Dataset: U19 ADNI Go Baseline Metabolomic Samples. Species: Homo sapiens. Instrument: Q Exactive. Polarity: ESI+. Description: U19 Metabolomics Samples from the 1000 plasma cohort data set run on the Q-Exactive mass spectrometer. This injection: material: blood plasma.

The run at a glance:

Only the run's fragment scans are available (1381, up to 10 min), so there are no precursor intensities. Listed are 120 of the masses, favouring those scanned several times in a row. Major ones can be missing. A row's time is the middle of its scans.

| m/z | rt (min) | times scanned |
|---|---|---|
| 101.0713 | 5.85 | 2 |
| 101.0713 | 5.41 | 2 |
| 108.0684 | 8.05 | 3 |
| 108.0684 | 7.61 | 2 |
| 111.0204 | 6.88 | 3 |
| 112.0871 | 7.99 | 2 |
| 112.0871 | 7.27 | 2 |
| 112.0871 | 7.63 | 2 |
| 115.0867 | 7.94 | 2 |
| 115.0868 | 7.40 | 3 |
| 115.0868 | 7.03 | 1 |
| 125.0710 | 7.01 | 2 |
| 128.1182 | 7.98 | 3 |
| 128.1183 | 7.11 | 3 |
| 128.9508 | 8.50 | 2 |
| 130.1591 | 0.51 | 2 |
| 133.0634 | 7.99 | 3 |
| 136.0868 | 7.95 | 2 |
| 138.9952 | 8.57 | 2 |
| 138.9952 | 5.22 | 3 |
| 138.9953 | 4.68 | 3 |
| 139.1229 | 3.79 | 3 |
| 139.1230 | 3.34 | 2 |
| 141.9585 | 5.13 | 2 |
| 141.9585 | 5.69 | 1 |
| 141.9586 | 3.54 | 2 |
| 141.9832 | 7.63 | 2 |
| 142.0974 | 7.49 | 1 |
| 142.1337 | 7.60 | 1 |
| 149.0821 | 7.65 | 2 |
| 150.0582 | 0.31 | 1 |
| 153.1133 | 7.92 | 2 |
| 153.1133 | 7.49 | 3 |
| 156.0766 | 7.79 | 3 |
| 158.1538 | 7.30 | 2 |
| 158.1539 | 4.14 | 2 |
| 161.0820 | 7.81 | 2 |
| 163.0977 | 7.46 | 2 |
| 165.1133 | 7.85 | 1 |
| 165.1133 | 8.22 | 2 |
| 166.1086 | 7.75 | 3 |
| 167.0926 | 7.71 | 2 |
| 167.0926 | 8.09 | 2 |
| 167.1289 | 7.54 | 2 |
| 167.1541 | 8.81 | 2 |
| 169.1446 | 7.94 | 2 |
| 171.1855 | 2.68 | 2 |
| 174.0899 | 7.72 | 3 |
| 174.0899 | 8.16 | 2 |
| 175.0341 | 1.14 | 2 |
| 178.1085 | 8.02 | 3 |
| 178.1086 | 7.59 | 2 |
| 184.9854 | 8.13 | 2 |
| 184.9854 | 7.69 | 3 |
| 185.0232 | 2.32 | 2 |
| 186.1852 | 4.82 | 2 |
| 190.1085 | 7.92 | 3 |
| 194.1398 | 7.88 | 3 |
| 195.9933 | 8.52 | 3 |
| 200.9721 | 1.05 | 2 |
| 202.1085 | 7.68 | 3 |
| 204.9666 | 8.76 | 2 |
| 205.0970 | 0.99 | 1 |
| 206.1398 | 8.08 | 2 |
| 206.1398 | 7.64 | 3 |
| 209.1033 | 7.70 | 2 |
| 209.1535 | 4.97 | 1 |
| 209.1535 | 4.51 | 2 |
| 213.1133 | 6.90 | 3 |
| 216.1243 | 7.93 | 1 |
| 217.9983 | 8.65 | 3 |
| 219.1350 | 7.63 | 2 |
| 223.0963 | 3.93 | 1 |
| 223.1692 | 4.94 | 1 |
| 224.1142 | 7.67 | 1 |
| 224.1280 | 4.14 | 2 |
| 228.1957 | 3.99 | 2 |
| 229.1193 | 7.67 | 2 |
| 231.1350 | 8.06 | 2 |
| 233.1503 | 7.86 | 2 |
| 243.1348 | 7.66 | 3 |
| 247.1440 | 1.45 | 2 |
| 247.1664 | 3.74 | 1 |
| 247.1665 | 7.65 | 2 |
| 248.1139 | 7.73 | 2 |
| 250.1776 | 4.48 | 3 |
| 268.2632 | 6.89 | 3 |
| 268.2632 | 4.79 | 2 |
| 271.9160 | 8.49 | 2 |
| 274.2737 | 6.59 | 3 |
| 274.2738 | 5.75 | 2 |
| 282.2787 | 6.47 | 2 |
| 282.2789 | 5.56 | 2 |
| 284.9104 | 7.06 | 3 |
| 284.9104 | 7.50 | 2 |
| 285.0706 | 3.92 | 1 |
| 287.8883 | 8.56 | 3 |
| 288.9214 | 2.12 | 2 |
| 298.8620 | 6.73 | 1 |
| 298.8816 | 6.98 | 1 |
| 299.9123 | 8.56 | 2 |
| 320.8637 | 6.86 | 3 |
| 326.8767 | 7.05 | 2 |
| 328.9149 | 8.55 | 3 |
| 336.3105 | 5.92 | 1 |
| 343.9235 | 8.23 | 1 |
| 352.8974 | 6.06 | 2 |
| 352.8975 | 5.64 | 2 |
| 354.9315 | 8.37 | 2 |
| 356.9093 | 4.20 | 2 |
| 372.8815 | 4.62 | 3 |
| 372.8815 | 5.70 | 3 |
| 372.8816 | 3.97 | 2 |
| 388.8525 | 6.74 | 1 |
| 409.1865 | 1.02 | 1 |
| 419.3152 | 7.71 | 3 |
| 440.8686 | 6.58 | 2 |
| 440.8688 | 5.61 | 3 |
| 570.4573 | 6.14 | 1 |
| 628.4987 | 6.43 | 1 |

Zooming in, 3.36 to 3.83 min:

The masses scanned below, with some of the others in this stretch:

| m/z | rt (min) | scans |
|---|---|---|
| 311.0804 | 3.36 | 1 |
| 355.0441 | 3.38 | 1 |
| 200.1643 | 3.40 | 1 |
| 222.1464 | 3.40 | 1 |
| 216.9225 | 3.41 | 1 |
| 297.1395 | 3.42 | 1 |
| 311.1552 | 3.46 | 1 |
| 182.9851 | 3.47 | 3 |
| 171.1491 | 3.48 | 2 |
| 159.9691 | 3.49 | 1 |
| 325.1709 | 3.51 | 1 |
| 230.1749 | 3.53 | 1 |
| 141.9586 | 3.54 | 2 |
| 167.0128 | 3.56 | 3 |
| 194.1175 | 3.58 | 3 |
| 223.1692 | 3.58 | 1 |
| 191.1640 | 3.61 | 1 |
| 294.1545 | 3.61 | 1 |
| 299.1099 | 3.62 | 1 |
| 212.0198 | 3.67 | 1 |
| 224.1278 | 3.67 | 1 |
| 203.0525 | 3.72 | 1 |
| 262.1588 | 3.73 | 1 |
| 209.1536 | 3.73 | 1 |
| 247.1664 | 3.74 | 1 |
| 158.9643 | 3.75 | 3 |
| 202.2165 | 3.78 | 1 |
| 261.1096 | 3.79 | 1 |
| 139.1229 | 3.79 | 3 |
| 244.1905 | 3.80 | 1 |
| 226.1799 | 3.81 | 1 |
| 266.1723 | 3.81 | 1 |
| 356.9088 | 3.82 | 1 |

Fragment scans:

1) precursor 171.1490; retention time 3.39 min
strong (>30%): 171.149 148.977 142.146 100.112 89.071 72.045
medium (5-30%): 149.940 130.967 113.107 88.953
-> Ion C9H19N2O+, likely [M+H]+ of C9H18N2O; structure open. Confidence 0.79.
Fragment ions:
  m/z 72.045 C3H6NO+ loss of C6H13N
  m/z 89.071 C3H9N2O+ loss of C6H10
  m/z 100.112 C6H14N+ loss of C3H5NO
  m/z 113.107 C6H13N2+ loss of C3H6O
  m/z 171.149 C9H19N2O+ precursor

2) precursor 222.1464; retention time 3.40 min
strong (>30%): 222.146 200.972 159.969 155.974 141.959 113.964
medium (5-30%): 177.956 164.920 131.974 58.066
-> Composition C11H21NNaO2+; not identified further. Another ion of the same compound would help confirm this. Much of the strong signal is not assigned to this ion.

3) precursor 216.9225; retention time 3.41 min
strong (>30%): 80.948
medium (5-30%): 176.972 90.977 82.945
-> Likely salt cluster ion: C2O2ClF3Na3+. Confidence 0.97.

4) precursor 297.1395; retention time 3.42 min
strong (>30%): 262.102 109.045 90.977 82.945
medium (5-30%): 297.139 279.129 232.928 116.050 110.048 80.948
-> Likely Didesmethyl-citalopram, N#Cc1ccc2c(c1)COC2(CCCN)c1ccc(F)cc1 (C18H17FN2O, [M+H]+). Confidence 0.71.
Fragment ions:
  m/z 109.045 C7H6F+ fluorobenzyl
  m/z 116.050 C8H6N+
  m/z 262.102 C18H13FN+ loss of H2O + NH3
  m/z 297.139 C18H18FN2O+ precursor
Chance of each structure for C18H17FN2O [M+H]+:
  71% Didesmethyl-citalopram, N#Cc1ccc2c(c1)COC2(CCCN)c1ccc(F)cc1
  22% [C-]#[N+]c1ccc2c(c1)COC2(CCCN)c1ccc(F)cc1
  7% none of these

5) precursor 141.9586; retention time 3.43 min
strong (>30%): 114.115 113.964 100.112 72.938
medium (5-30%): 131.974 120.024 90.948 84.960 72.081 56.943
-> Reads as inorganic or metal-containing ion. Confidence 0.80.

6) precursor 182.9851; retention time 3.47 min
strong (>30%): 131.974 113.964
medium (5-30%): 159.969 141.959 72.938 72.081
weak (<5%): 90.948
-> Reads as inorganic or metal-containing ion. Confidence 0.80.

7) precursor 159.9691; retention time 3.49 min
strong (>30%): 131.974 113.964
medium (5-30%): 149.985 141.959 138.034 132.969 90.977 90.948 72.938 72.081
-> Reads as inorganic or metal-containing ion. Confidence 0.80.

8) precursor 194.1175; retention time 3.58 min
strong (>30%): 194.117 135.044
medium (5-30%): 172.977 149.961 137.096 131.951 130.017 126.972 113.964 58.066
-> Composition C11H16NO2+; not identified further. A better scan would help confirm this.

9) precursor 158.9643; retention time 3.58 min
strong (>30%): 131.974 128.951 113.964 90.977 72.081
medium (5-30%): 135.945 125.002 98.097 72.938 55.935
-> Reads as salt cluster ion. Confidence 0.80.

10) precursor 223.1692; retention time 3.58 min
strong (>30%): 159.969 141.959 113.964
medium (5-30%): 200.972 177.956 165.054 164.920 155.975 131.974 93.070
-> Ion C14H23O2+, likely [M+H]+ of C14H22O2; structure open. Much of the strong signal is not assigned to this ion.

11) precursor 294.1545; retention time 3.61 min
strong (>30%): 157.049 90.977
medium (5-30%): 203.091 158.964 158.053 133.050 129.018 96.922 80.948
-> Likely Triethyl citrate, CCOC(=O)CC(O)(CC(=O)OCC)C(=O)OCC (C12H20O7, [M+NH4]+). Much of the strong signal is not assigned to this ion.

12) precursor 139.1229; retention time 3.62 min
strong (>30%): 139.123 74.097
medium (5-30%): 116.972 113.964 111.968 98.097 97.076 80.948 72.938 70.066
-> Ion formula probably C8H15N2+. The call may need more than this one scan.

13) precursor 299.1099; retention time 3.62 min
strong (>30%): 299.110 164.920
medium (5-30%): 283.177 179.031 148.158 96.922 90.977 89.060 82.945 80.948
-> Elutes with scan 11, and together they fit one molecule, C12H20O7, as [M+NH4]+ there and [M+Na]+ here. That would make the ion C12H20NaO7+.

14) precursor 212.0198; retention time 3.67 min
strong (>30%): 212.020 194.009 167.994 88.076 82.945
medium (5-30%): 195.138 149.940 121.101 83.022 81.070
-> Tentatively 2-(1,3-benzothiazol-2-ylsulfanyl)ethanol, OCCSc1nc2ccccc2s1 (C9H9NOS2, [M+H]+).

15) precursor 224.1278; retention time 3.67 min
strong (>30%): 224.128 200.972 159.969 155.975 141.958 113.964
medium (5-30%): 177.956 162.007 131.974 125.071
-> Ion formula probably C12H18NO3+. The call may need more than this one scan. Much of the strong signal is not assigned to this ion.

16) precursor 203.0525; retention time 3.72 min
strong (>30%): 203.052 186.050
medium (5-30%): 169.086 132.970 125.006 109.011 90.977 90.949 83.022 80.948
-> Likely Diphenylsulfoxide, [O-][S+](c1ccccc1)c1ccccc1 (C12H10OS, [M+H]+). Confidence 0.77.
Fragment ions:
  m/z 109.011 C6H5S+ loss of C6H6O
  m/z 125.006 C6H5OS+ (piece *[S+]([O-])c1ccccc1)
  m/z 186.050 C12H10S+•
  m/z 203.052 C12H11OS+ precursor
Chance of each structure for C12H10OS [M+H]+:
  77% Diphenylsulfoxide, [O-][S+](c1ccccc1)c1ccccc1
  23% none of these

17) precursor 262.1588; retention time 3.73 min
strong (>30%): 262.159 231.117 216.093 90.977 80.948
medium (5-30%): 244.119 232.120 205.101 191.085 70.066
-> [M+H]+ of C19H19N; a weak lead is Norcyclobenzaprine, CNCCC=C1c2ccccc2C=Cc2ccccc21 or something close to it.

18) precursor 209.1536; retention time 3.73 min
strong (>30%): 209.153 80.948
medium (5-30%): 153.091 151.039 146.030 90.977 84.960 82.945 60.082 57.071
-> Composition C13H21O2+; not identified further. A better scan would help confirm this. Much of the strong signal is not assigned to this ion.

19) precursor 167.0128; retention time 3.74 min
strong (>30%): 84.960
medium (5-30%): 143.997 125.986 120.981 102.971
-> Reads as inorganic or metal-containing ion. Confidence 0.80.

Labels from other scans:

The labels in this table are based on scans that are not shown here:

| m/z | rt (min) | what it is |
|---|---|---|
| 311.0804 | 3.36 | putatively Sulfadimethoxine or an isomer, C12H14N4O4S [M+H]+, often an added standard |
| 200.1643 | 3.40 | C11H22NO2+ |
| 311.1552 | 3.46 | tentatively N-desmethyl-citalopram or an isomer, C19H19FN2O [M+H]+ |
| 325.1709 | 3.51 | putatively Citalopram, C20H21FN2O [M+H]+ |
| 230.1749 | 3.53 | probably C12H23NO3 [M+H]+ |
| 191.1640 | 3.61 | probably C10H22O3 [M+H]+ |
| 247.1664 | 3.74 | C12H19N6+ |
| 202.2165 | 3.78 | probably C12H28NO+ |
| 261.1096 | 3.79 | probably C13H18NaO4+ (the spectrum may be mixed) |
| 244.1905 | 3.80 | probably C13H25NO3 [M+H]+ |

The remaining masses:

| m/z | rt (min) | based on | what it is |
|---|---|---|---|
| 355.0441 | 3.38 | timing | probably [M+2Na-H]+ of the molecule that gives 311.0804 (putatively Sulfadimethoxine or an isomer), often an added standard |
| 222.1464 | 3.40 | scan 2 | probably C11H21NNaO2+ (the spectrum may be mixed) |
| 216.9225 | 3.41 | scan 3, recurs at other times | probably a salt cluster ion (perhaps background, or a peak's tail) |
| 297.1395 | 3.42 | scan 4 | likely Didesmethyl-citalopram, C18H17FN2O [M+H]+ |
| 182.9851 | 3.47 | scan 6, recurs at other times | probably an inorganic or metal-containing ion (perhaps background, or a peak's tail) |
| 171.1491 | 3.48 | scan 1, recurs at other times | probably C9H18N2O [M+H]+ (perhaps background, or a peak's tail) |
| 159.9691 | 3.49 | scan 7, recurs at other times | probably an inorganic or metal-containing ion (perhaps background, or a peak's tail) |
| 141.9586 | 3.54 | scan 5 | probably an inorganic or metal-containing ion |
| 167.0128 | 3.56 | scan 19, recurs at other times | probably an inorganic or metal-containing ion (perhaps background, or a peak's tail) |
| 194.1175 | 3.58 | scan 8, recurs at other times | probably C11H16NO2+ (perhaps background, or a peak's tail) |
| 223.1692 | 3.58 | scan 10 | probably C14H22O2 [M+H]+ (the spectrum may be mixed) |
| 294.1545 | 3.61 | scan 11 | likely Triethyl citrate, C12H20O7 [M+NH4]+ (the spectrum may be mixed), usually a lab contaminant |
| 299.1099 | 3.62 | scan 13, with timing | probably [M+Na]+ of the molecule that gives 294.1545 (likely Triethyl citrate), usually a lab contaminant |
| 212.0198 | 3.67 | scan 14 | tentatively 2-(1,3-benzothiazol-2-ylsulfanyl)ethanol, C9H9NOS2 [M+H]+, usually a lab contaminant |
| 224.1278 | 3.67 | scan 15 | tentatively C12H18NO3+ (the spectrum may be mixed) |
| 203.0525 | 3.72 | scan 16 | likely Diphenylsulfoxide, C12H10OS [M+H]+, usually a lab contaminant |
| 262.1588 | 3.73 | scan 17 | tentatively Norcyclobenzaprine or an isomer, C19H19N [M+H]+ |
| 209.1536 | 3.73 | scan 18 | probably C13H21O2+ (the spectrum may be mixed) |
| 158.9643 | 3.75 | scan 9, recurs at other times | probably a salt cluster ion (perhaps background, or a peak's tail) |
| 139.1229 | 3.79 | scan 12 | tentatively C8H15N2+ |
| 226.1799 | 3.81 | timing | probably [M+H-H2O]+ of the molecule that gives 244.1905 (C13H25NO3) |
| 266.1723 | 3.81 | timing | probably [M+Na]+ of the molecule that gives 244.1905 (C13H25NO3) |
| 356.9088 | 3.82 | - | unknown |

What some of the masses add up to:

- At 3.36 min, 2 masses probably come from one molecule, putatively Sulfadimethoxine or an isomer (C12H14N4O4S), often an added standard: 311.0804 [M+H]+ and 355.0441 [M+2Na-H]+.
- At 3.61 min, 2 masses probably come from one molecule, likely Triethyl citrate (C12H20O7), usually a lab contaminant: 294.1545 [M+NH4]+ and 299.1099 [M+Na]+.
- At 3.80 min, 3 masses probably come from one molecule, C13H25NO3: 244.1905 [M+H]+, 266.1723 [M+Na]+ and 226.1799 [M+H-H2O]+.